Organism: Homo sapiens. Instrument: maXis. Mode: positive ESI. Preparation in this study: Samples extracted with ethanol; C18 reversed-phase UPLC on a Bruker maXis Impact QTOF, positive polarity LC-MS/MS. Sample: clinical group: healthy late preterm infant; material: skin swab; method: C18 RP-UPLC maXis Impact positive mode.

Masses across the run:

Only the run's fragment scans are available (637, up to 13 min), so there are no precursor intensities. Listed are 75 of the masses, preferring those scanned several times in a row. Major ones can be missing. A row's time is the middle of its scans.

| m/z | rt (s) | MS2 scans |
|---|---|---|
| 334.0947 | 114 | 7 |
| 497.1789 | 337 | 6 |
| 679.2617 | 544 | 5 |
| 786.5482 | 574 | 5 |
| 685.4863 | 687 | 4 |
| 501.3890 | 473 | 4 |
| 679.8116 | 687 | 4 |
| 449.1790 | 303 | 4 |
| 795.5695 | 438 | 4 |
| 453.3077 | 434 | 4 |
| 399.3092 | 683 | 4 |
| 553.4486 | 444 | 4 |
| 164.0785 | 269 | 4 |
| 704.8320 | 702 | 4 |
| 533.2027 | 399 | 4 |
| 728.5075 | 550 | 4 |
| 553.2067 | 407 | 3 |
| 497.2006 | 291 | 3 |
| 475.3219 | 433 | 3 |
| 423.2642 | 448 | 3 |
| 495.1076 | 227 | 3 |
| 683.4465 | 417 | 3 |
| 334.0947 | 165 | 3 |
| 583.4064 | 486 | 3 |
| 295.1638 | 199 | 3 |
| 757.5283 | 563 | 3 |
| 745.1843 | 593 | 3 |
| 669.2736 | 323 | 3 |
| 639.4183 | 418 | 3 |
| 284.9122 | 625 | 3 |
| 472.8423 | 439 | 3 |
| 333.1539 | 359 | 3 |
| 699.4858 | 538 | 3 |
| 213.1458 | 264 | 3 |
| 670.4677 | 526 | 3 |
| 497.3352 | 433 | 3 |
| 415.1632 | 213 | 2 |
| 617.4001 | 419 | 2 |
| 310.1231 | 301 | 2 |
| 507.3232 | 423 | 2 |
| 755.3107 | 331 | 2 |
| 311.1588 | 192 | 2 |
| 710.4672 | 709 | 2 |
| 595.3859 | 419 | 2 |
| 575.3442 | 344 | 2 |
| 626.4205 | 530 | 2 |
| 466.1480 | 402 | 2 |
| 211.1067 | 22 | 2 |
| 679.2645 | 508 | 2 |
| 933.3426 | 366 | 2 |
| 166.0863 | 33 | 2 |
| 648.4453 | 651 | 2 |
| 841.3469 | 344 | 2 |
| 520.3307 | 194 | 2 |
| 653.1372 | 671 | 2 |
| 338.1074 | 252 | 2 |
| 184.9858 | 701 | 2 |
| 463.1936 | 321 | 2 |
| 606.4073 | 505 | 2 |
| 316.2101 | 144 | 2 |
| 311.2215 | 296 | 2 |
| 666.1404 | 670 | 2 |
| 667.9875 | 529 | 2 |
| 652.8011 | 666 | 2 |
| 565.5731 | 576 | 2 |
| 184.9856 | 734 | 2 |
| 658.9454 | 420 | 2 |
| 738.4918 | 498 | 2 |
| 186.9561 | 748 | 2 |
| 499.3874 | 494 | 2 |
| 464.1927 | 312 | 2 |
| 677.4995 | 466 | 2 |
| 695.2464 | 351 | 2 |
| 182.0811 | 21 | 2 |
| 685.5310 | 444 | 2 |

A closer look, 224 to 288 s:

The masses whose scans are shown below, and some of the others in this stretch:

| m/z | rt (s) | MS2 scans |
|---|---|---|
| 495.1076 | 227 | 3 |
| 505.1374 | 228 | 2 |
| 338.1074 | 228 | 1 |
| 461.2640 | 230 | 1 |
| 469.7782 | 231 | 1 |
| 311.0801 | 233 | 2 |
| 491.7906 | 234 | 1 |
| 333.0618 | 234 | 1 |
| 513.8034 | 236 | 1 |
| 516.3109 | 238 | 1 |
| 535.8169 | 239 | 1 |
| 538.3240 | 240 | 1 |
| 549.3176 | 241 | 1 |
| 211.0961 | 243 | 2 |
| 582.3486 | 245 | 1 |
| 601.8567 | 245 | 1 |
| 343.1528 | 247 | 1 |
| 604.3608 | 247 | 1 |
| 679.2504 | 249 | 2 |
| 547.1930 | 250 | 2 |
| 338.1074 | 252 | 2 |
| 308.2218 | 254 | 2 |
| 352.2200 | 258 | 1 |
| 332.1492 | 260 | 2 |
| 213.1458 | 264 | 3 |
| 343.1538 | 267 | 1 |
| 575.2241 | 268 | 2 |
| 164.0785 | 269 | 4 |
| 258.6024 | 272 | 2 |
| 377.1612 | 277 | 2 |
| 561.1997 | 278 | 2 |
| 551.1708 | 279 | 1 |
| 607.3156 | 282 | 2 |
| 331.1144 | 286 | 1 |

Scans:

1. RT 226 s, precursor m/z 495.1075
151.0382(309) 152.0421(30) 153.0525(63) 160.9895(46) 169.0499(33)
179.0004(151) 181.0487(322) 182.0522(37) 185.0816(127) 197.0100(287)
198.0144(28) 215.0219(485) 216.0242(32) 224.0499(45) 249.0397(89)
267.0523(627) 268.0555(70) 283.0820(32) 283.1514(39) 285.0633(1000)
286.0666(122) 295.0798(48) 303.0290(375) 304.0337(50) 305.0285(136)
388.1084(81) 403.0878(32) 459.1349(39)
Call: Tentative formulas, best first: C21H23N2O10S+ 0.23.

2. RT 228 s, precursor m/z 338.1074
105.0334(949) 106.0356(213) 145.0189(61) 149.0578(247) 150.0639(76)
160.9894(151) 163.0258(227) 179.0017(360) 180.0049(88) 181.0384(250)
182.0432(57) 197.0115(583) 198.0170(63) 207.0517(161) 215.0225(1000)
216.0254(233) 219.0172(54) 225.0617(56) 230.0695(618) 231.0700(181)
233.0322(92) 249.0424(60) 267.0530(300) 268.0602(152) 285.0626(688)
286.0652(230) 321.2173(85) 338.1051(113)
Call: Ion formula probably C18H18NaO5+. The selected precursor is its M+1 isotope peak.

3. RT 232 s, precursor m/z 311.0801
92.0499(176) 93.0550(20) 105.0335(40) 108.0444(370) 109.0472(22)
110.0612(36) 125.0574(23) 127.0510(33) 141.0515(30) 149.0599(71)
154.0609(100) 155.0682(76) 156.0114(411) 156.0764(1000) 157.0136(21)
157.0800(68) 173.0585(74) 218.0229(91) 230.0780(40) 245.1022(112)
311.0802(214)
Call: Likely Sulfadimethoxine, COc1cc(NS(=O)(=O)c2ccc(N)cc2)nc(OC)n1 (C12H14N4O4S, [M+H]+). Confidence 0.79. Likely class: Benzene and substituted derivatives.
Possible structures for C12H14N4O4S [M+H]+ (probability): 0.79 Sulfadimethoxine, COc1cc(NS(=O)(=O)c2ccc(N)cc2)nc(OC)n1; 0.09 sulphamoprine, COc1cc(OC)nc(NS(=O)(=O)c2ccc(N)cc2)n1; 0.05 Sulfadoxine, COc1ncnc(NS(=O)(=O)c2ccc(N)cc2)c1OC; 0.07 something else
Fragment ions: 311.0802 C12H15N4O4S+ precursor; 245.1022 C12H13N4O2+ loss of H2O2S; 218.0229 C6H8N3O4S+ (*S(=O)(=O)Nc1cc(OC)nc(OC)n1); 156.0764 C6H10N3O2+ (*Nc1cc(OC)nc(OC)n1); 156.0114 C6H6NO2S+ (*S(=O)(=O)c1ccc(N)cc1); 154.0609 C6H8N3O2+ (*Nc1cc(OC)nc(OC)n1); 149.0599 C9H9O2+; 108.0444 C6H6NO+; 92.0499 C6H6N+ (*c1ccc(N)cc1)

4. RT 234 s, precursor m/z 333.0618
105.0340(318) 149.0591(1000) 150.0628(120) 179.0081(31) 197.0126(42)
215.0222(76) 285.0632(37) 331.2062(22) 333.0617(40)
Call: Appears at about the same time as scan 3, and together they fit one molecule, C12H14N4O4S, as [M+H]+ there and [M+Na]+ here. Likely Sulfadimethoxine, COc1cc(NS(=O)(=O)c2ccc(N)cc2)nc(OC)n1 (C12H14N4O4S, [M+Na]+). Confidence 0.73. Likely class: Benzene and substituted derivatives. This ion alone may not settle the call.
Fragment ions: 333.0617 C12H14N4NaO4S+ precursor; 105.0340 C7H5O+

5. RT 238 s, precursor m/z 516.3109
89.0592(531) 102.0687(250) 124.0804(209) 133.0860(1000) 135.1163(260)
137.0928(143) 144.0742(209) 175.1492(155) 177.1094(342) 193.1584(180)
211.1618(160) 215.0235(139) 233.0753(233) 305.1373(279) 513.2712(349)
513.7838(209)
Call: Ion formula probably C26H46NO9+. This scan alone may not settle the call. Confidence 0.71.
Fragment ions: 193.1584 C13H21O+; 175.1492 C13H19+; 135.1163 C10H15+; 133.0860 C6H13O3+; 89.0592 C4H9O2+

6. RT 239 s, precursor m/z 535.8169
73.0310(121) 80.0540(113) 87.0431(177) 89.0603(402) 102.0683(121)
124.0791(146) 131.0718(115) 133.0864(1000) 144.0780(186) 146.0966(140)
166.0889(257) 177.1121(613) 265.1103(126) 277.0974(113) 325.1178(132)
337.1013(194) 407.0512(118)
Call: Small ions: 89.0603 C4H9O2+, 87.0431 C4H7O2+. Often a marker: 89.0603 (polyethylene glycol unit); isomers are possible.

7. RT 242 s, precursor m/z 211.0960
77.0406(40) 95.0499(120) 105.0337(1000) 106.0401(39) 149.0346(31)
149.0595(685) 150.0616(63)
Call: Likely 2-(2-Hydroxyethoxy)ethyl benzoate, O=C(OCCOCCO)c1ccccc1 (C11H14O4, [M+H]+). Confidence 0.76. Likely class: Benzene and substituted derivatives.
Possible structures for C11H14O4 [M+H]+ (probability): 0.76 2-(2-Hydroxyethoxy)ethyl benzoate, O=C(OCCOCCO)c1ccccc1; 0.24 something else
Fragment ions: 149.0595 C9H9O2+ (*CCOC(=O)c1ccccc1); 105.0337 C7H5O+ benzoyl; 95.0499 C6H7O+

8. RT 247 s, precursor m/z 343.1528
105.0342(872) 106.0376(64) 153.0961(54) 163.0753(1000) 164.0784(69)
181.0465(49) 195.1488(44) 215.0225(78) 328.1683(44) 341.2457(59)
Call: [M+H]+ of C20H22O5; best candidate, uncertain: Di(propylene glycol) dibenzoate, CC(COCC(C)OC(=O)c1ccccc1)OC(=O)c1ccccc1. Confidence 0.60. Likely class: Benzene and substituted derivatives.
Possible structures for C20H22O5 [M+H]+ (probability): 0.60 Di(propylene glycol) dibenzoate, CC(COCC(C)OC(=O)c1ccccc1)OC(=O)c1ccccc1; 0.11 2-(2-benzoyloxypropoxy)propyl benzoate, CC(COC(=O)c1ccccc1)OCC(C)OC(=O)c1ccccc1; 0.10 3-(3-benzoyloxypropoxy)propyl benzoate, O=C(OCCCOCCCOC(=O)c1ccccc1)c1ccccc1; 0.09 2-(1-benzoyloxypropan-2-yloxy)propyl benzoate, CC(COC(=O)c1ccccc1)OC(C)COC(=O)c1ccccc1; 0.10 something else
Fragment ions: 163.0753 C10H11O2+; 105.0342 C7H5O+

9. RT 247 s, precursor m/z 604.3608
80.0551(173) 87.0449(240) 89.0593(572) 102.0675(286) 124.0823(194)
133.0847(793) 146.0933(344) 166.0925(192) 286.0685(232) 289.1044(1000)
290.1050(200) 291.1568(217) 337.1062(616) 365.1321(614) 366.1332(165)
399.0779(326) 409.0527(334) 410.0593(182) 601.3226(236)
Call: Small ions: 89.0593 C4H9O2+, 87.0449 C4H7O2+. Often a marker: 89.0593 (polyethylene glycol unit); isomers are possible.

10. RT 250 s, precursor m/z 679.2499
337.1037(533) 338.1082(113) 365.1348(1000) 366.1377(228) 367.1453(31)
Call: Tentative formulas, best first: C29H43O18+ 0.14.

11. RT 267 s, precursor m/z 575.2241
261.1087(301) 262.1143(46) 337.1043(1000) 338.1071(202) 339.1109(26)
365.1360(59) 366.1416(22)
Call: Ion formula probably C31H36NaO9+. Confidence 0.60.
Fragment ions: 261.1087 C13H18NaO4+

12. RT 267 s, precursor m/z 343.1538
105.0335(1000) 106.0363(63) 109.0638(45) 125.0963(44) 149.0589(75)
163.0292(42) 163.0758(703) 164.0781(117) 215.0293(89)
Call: [M+H]+ of C20H22O5; best candidate, uncertain: Di(propylene glycol) dibenzoate, CC(COCC(C)OC(=O)c1ccccc1)OC(=O)c1ccccc1. Confidence 0.59. Likely class: Benzene and substituted derivatives.
Possible structures for C20H22O5 [M+H]+ (probability): 0.59 Di(propylene glycol) dibenzoate, CC(COCC(C)OC(=O)c1ccccc1)OC(=O)c1ccccc1; 0.11 2-(2-benzoyloxypropoxy)propyl benzoate, CC(COC(=O)c1ccccc1)OCC(C)OC(=O)c1ccccc1; 0.10 3-(3-benzoyloxypropoxy)propyl benzoate, O=C(OCCCOCCCOC(=O)c1ccccc1)c1ccccc1; 0.09 2-(1-benzoyloxypropan-2-yloxy)propyl benzoate, CC(COC(=O)c1ccccc1)OC(C)COC(=O)c1ccccc1; 0.11 something else
Fragment ions: 163.0758 C10H11O2+; 149.0589 C9H9O2+; 125.0963 C8H13O+; 109.0638 C7H9O+; 105.0335 C7H5O+

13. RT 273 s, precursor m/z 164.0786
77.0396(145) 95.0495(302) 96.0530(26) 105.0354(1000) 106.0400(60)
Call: Composition C10H11O2+; not identified further. The selected precursor is its M+1 isotope peak. Confidence 0.97.

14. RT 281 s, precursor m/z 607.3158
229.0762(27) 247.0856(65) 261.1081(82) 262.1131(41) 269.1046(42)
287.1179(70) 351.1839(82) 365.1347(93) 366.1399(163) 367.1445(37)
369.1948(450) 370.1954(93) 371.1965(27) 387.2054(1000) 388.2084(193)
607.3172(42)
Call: C33H43N4O7+; most likely C33H42N4O7 as [M+H]+. No structure assigned. This scan alone may not settle the call. Confidence 0.72.
Fragment ions: 607.3172 C33H43N4O7+ precursor; 287.1179 C19H15N2O+; 261.1081 C10H17N2O6+

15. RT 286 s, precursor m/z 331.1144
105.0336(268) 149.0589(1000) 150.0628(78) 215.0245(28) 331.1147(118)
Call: C16H20NaO6+; most likely C16H20O6 as [M+Na]+. No structure assigned. Confidence 0.84.
Possible structures for C16H20O6 [M+Na]+ (probability): 0.09 2-[2-(2-prop-2-enoyloxyethoxy)ethoxy]ethyl benzoate, C=CC(=O)OCCOCCOCCOC(=O)c1ccccc1; 0.08 CCOC(=O)CC1(C2(c3ccccc3)OCCO2)OCCO1; 0.83 something else
Fragment ions: 331.1147 C16H20NaO6+ precursor; 105.0336 C7H5O+

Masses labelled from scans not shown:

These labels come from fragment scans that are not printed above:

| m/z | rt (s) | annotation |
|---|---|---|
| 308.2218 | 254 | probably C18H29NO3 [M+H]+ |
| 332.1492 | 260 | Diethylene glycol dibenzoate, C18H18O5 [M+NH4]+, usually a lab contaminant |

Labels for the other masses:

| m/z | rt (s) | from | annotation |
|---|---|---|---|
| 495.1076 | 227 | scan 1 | unassigned |
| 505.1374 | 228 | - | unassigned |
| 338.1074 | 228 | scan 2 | perhaps an isotope peak of C18H18NaO5+ |
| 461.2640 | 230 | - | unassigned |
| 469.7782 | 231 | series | likely an ethoxylated polymer, one of a series 44.026 Da apart in neutral mass |
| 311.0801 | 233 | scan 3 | likely Sulfadimethoxine, C12H14N4O4S [M+H]+, often an added standard |
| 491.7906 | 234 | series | likely an ethoxylated polymer, one of a series 44.026 Da apart in neutral mass |
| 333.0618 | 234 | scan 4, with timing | probably [M+Na]+ of the molecule that gives 311.0801 (likely Sulfadimethoxine), often an added standard |
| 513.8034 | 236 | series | likely an ethoxylated polymer, one of a series 44.026 Da apart in neutral mass |
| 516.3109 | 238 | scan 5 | tentatively C26H46NO9+ |
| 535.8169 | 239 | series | likely an ethoxylated polymer, one of a series 44.026 Da apart in neutral mass |
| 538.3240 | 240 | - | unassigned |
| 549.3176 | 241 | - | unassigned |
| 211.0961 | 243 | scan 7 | likely 2-(2-Hydroxyethoxy)ethyl benzoate, C11H14O4 [M+H]+, usually a lab contaminant |
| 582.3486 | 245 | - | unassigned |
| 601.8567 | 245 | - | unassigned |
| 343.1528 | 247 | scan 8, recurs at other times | tentatively Di(propylene glycol) dibenzoate, C20H22O5 [M+H]+, usually a lab contaminant (perhaps background, or a peak's tail) |
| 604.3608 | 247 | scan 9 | unassigned |
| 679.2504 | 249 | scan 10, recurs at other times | unassigned (perhaps background, or a peak's tail) |
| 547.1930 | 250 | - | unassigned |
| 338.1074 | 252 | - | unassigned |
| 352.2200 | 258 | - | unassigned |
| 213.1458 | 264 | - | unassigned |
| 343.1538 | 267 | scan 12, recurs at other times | tentatively Di(propylene glycol) dibenzoate, C20H22O5 [M+H]+, usually a lab contaminant (perhaps background, or a peak's tail) |
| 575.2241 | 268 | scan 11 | tentatively C31H36NaO9+ |
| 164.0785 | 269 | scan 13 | perhaps an isotope peak of C10H11O2+ |
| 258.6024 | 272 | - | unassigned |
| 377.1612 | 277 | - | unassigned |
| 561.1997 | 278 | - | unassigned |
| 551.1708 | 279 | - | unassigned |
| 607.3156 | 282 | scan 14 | probably C33H42N4O7 [M+H]+ |
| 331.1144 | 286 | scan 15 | probably C16H20O6 [M+Na]+ |

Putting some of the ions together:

- At 233 s, 2 masses probably come from one molecule, likely Sulfadimethoxine (C12H14N4O4S), often an added standard: 311.0801 [M+H]+ and 333.0618 [M+Na]+.